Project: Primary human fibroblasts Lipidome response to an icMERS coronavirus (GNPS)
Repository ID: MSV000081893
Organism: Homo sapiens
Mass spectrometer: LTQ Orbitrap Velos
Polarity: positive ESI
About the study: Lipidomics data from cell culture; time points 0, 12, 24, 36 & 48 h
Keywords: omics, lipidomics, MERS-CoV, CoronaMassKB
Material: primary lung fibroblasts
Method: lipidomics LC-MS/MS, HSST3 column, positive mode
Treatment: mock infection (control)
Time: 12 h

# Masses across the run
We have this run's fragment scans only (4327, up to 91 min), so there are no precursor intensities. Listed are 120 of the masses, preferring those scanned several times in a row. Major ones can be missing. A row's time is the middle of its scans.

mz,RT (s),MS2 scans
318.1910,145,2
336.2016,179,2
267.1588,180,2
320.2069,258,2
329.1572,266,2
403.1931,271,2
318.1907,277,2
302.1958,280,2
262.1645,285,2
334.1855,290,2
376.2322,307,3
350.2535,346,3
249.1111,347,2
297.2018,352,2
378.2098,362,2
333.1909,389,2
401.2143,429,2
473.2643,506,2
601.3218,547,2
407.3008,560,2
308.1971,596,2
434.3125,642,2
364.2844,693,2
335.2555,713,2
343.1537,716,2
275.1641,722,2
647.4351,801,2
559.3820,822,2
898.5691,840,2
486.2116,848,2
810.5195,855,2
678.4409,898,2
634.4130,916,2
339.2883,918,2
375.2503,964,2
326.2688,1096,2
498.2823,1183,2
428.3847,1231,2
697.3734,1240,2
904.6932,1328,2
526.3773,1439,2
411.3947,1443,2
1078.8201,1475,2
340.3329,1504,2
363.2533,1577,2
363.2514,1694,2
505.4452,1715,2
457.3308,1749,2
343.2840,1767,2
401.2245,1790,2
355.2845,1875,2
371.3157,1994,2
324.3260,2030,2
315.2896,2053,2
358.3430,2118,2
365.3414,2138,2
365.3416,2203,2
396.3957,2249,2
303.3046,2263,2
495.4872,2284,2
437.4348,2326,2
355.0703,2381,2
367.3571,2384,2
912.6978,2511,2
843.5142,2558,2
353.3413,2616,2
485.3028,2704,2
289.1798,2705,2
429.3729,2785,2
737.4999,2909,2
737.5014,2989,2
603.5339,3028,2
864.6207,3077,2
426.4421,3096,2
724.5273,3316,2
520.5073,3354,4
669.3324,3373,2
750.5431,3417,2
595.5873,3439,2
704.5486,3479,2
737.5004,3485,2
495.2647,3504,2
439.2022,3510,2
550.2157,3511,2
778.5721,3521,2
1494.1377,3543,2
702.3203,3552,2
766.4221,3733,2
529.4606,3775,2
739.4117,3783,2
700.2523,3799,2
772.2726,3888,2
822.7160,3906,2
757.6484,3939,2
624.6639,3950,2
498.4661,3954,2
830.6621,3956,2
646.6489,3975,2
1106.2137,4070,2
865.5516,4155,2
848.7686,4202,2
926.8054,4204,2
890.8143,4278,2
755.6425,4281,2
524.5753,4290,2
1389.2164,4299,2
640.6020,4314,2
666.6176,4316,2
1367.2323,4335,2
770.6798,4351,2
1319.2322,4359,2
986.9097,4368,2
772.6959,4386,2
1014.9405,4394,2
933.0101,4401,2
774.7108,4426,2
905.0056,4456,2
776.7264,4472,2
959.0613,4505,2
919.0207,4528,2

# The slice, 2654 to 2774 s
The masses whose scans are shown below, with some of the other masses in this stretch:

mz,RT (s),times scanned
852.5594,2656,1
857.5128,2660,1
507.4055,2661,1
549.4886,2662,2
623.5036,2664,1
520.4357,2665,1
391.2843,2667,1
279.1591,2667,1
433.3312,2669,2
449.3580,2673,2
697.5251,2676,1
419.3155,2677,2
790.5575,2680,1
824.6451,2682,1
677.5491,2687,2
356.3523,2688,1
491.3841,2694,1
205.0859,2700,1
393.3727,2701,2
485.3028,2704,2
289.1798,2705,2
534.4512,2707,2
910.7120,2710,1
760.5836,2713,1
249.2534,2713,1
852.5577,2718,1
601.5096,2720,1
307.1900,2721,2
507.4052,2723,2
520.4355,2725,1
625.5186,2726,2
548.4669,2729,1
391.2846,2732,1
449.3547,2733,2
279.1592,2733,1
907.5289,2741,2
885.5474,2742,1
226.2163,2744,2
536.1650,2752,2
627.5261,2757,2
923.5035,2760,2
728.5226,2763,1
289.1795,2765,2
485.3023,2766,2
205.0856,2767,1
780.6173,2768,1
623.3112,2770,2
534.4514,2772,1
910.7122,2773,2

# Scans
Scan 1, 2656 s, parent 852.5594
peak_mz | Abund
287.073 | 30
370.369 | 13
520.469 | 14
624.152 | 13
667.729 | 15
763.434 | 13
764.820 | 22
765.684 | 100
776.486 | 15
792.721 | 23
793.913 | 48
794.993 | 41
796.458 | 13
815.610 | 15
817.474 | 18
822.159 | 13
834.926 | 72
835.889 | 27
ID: Tentative composition C43H83NO13P+. Another ion of the same compound would help confirm this. Much of the strong signal is not assigned to this ion.

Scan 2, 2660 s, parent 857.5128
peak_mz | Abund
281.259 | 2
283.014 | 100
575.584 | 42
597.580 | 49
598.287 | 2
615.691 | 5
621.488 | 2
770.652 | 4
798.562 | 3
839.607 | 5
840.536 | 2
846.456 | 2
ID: Tentative composition C43H79NaO13P+. This scan alone may not settle the call.
Fragment ions:
  597.580 C38H77O4+

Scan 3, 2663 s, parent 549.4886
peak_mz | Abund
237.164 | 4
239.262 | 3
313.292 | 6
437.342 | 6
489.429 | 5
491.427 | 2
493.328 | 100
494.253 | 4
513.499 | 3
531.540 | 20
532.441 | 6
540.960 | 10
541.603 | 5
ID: Tentative composition C35H65O4+. This scan alone may not settle the call. Much of the strong signal is not assigned to this ion.

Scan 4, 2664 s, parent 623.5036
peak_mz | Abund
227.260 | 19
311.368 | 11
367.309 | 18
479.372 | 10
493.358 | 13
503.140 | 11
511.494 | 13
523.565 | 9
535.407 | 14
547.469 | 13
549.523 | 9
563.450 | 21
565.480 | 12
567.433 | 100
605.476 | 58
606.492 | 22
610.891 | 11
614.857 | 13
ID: Tentative composition C41H67O4+. This scan alone may not settle the call. Much of the strong signal is not assigned to this ion.

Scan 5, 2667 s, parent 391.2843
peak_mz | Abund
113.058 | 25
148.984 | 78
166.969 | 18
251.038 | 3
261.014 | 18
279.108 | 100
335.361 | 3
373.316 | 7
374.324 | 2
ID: Tentative composition C24H39O4+. Much of the strong signal is not assigned to this ion.

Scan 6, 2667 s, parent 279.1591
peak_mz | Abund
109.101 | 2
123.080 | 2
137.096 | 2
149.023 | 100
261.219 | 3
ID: Tentatively Dibutyl phthalate, CCCCOC(=O)c1ccccc1C(=O)OCCCC or a related isomer (C16H22O4, [M+H]+). Likely class: Benzene and substituted derivatives.
Fragment ions:
  149.023 C8H5O3+ (loss of C8H18O)

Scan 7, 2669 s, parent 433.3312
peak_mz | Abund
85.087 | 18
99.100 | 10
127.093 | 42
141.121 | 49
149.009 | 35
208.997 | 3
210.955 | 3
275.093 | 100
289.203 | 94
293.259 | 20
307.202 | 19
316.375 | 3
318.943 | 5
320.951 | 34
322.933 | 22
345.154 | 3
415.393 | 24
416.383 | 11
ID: Tentative composition C27H45O4+. This scan alone may not settle the call. Much of the strong signal is not assigned to this ion.

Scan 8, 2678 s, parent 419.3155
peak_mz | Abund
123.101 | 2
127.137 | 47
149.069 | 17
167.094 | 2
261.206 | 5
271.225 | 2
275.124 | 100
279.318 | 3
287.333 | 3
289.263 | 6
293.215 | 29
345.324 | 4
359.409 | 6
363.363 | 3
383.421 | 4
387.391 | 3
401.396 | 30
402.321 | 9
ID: Ion formula C26H43O4+; adduct and structure open. This scan alone may not settle the call. Much of the strong signal is not assigned to this ion.

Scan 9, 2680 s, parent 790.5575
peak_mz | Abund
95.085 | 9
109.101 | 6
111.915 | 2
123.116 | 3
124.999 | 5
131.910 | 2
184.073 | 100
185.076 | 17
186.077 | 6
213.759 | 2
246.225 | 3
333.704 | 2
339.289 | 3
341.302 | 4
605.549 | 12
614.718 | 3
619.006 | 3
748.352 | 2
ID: Ion C42H81NO10P+, likely [M+H]+ of C42H80NO10P; structure open.
Fragment ions:
  605.549 C39H73O4+ (loss of C3H8NO6P)
  184.073 C5H15NO4P+
  124.999 C2H6O4P+
  109.101 C8H13+
  95.085 C7H11+

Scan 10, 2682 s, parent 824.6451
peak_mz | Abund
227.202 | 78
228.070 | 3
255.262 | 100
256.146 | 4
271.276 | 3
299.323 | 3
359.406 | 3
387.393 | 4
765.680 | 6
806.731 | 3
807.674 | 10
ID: Tentative composition C44H90NO12+. This scan alone may not settle the call. Much of the strong signal is not assigned to this ion.

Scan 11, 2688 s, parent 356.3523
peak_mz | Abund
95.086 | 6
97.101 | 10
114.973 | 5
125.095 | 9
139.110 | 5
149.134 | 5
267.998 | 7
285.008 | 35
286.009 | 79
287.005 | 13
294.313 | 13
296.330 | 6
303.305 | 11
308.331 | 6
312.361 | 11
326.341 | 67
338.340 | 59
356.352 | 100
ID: Ion C22H46NO2+, likely [M+H]+ of C22H45NO2; structure open.
Fragment ions:
  356.352 C22H46NO2+ precursor
  338.340 C22H44NO+ (loss of H2O)
  326.341 C21H44NO+ (loss of CH2O)
  312.361 C21H46N+ (loss of CO2)
  308.331 C21H42N+ (loss of CH4O2)
  303.305 C22H39+ (loss of 2 H2O + NH3)
  296.330 C20H42N+ (loss of C2H4O2)
  125.095 C8H13O+
  97.101 C7H13+
  95.086 C7H11+

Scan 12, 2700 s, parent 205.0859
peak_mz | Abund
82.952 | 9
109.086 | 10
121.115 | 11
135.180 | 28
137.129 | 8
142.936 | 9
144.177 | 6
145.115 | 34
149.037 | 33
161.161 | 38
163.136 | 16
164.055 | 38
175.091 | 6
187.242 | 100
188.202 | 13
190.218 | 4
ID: Tentative composition C12H13O3+. This scan alone may not settle the call. Much of the strong signal is not assigned to this ion.

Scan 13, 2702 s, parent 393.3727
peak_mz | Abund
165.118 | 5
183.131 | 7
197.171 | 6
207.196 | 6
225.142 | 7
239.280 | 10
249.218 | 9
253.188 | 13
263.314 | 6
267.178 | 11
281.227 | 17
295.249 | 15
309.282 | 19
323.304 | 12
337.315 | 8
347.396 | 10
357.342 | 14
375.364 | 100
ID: Tentative composition C26H49O2+. Much of the strong signal is not assigned to this ion.

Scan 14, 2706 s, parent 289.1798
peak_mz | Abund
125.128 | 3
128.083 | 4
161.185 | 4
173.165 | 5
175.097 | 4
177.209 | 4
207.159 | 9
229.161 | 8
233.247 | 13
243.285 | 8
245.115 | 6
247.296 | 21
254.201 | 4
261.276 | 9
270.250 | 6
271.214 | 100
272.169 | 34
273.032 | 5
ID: Tentative composition C18H25O3+. This scan alone may not settle the call. Much of the strong signal is not assigned to this ion.

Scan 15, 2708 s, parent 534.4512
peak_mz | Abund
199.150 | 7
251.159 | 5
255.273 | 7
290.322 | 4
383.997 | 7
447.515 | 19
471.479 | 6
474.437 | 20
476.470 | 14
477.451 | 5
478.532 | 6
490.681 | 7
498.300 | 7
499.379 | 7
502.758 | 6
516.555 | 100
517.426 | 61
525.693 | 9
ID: Tentative composition C33H60NO4+.

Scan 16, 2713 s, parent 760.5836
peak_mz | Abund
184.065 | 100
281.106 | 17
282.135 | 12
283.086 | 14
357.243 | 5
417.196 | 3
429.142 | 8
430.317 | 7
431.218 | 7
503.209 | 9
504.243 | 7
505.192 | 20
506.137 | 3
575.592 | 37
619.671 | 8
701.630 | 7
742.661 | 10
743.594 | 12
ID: Tentative composition C42H83NO8P+. Likely class: Glycerophospholipids.
Fragment ions:
  357.243 C23H33O3+

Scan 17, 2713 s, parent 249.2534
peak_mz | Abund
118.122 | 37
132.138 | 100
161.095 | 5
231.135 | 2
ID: Small ions: 132.138 C7H18NO+, 118.122 C6H16NO+.

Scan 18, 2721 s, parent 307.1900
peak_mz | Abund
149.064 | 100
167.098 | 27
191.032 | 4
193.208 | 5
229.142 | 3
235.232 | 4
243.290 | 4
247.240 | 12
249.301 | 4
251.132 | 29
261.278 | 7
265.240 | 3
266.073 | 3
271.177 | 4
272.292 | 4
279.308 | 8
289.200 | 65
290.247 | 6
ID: Ion formula C18H27O4+; adduct and structure open. This scan alone may not settle the call. Much of the strong signal is not assigned to this ion.

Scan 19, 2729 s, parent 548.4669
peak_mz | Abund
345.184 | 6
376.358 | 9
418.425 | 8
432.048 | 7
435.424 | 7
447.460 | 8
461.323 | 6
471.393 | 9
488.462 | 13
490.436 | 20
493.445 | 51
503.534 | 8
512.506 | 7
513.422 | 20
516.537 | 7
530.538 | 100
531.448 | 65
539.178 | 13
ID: Tentative composition C34H62NO4+.

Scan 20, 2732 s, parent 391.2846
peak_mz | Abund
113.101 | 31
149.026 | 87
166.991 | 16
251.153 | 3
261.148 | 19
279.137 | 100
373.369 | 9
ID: Tentative composition C24H39O4+. Much of the strong signal is not assigned to this ion.

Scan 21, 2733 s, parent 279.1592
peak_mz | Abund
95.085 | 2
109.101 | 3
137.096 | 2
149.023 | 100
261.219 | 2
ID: Tentatively Dibutyl phthalate, CCCCOC(=O)c1ccccc1C(=O)OCCCC or a related isomer (C16H22O4, [M+H]+). Likely class: Benzene and substituted derivatives.
Fragment ions:
  149.023 C8H5O3+ (loss of C8H18O)

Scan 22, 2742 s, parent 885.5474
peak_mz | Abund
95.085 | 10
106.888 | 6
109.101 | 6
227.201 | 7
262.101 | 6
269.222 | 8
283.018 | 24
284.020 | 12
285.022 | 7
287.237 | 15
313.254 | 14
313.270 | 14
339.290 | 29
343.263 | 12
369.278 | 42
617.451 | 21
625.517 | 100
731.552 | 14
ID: Ion C47H82O13P+, likely [M+H]+ of C47H81O13P; structure open. Likely class: Glycerophospholipids.
Fragment ions:
  617.451 C34H66O7P+
  369.278 C25H37O2+
  343.263 C23H35O2+
  339.290 C21H39O3+
  313.254 C22H33O+
  287.237 C20H31O+
  227.201 C14H27O2+
  109.101 C8H13+
  95.085 C7H11+

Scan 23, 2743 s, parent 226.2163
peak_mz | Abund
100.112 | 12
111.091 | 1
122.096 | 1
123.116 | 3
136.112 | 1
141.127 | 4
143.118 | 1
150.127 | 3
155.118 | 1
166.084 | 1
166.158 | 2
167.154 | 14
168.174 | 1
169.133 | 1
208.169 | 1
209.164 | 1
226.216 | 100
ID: Tentative composition C14H28NO+. This scan alone may not settle the call.
Fragment ions:
  226.216 C14H28NO+ precursor
  168.174 C11H22N+ (loss of C3H6O)
  166.158 C11H20N+ (loss of C3H8O)
  141.127 C9H17O+ (loss of C5H11N)
  123.116 C9H15+ (loss of C5H13NO)
  100.112 C6H14N+ (loss of C8H14O)

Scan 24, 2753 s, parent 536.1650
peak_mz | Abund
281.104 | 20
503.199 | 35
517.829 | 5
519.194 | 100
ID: Likely siloxane background ion. This scan alone may not settle the call.

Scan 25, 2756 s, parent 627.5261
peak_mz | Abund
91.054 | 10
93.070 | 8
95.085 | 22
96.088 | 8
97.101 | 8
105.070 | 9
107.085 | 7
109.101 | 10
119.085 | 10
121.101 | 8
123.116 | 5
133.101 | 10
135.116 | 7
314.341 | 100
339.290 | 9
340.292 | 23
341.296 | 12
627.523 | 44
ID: Small ions: 135.116 C10H15+, 133.101 C10H13+, 123.116 C9H15+, 121.101 C9H13+, 119.085 C9H11+, 109.101 C8H13+, 107.085 C8H11+, 105.070 C8H9+, 97.101 C7H13+, 95.085 C7H11+, 93.070 C7H9+, 91.054 C7H7+.

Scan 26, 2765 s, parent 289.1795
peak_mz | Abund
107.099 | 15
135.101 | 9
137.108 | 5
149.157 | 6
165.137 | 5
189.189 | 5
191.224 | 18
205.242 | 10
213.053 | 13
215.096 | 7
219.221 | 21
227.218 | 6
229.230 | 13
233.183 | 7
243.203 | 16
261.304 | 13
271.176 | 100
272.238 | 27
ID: Tentative composition C18H25O3+. This scan alone may not settle the call. Much of the strong signal is not assigned to this ion.

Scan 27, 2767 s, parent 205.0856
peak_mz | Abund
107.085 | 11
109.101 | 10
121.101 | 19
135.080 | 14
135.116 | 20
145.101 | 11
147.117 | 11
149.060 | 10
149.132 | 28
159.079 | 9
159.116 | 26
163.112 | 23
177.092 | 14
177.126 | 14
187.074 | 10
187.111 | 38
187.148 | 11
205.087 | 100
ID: Tentative composition C12H13O3+.

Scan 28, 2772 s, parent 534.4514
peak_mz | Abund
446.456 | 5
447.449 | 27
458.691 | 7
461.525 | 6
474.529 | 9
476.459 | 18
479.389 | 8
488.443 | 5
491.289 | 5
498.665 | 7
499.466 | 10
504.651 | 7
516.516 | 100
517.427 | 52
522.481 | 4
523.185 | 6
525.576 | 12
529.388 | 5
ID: Tentative composition C33H60NO4+.

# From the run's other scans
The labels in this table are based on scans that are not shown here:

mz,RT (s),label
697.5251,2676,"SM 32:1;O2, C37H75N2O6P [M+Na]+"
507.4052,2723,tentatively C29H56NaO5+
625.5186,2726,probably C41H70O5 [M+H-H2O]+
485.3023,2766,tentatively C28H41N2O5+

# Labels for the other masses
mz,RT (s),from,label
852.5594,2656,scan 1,tentatively C43H83NO13P+ (the spectrum may be mixed)
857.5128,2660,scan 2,tentatively C43H79NaO13P+
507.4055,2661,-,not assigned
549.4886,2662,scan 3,tentatively C35H65O4+ (the spectrum may be mixed)
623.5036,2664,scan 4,tentatively C41H67O4+ (the spectrum may be mixed)
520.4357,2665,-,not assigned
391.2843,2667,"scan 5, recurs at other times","tentatively C24H39O4+ (the spectrum may be mixed) (perhaps background, or a peak's tail)"
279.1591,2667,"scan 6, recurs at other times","tentatively Dibutyl phthalate or an isomer, C16H22O4 [M+H]+, usually a lab contaminant (perhaps background, or a peak's tail)"
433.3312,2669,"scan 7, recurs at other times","tentatively C27H45O4+ (the spectrum may be mixed) (perhaps background, or a peak's tail)"
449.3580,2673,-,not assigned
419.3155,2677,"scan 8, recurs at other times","probably C26H43O4+ (the spectrum may be mixed) (perhaps background, or a peak's tail)"
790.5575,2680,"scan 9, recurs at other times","probably C42H80NO10P [M+H]+ (perhaps background, or a peak's tail)"
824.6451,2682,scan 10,tentatively C44H90NO12+ (the spectrum may be mixed)
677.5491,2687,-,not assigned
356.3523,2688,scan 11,probably C22H45NO2 [M+H]+
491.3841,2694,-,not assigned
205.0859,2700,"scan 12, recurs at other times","tentatively C12H13O3+ (the spectrum may be mixed) (perhaps background, or a peak's tail)"
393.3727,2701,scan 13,tentatively C26H49O2+ (the spectrum may be mixed)
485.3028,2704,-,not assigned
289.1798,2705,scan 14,tentatively C18H25O3+ (the spectrum may be mixed)
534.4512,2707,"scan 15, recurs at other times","tentatively C33H60NO4+ (perhaps background, or a peak's tail)"
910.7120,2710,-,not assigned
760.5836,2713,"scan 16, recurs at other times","tentatively C42H83NO8P+ (perhaps background, or a peak's tail)"
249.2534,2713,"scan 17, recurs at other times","not assigned (perhaps background, or a peak's tail)"
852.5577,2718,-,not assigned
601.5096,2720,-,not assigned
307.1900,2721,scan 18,probably C18H27O4+ (the spectrum may be mixed)
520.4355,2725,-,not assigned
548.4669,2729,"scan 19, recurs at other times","tentatively C34H62NO4+ (perhaps background, or a peak's tail)"
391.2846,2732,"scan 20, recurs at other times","tentatively C24H39O4+ (the spectrum may be mixed) (perhaps background, or a peak's tail)"
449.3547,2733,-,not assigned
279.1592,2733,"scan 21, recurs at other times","tentatively Dibutyl phthalate or an isomer, C16H22O4 [M+H]+, usually a lab contaminant (perhaps background, or a peak's tail)"
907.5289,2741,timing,probably [M+Na]+ of the molecule that gives 885.5474 (C47H81O13P)
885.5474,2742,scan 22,probably C47H81O13P [M+H]+
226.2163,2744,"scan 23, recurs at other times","tentatively C14H28NO+ (perhaps background, or a peak's tail)"
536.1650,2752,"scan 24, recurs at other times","probably a siloxane background ion (perhaps background, or a peak's tail)"
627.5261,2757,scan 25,not assigned
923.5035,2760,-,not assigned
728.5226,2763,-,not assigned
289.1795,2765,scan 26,tentatively C18H25O3+ (the spectrum may be mixed)
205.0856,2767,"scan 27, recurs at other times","tentatively C12H13O3+ (perhaps background, or a peak's tail)"
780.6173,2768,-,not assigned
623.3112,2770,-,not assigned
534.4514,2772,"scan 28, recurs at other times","tentatively C33H60NO4+ (perhaps background, or a peak's tail)"
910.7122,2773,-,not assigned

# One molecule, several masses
- At 2742 s, 2 masses probably come from one molecule, C47H81O13P: 885.5474 [M+H]+ and 907.5289 [M+Na]+.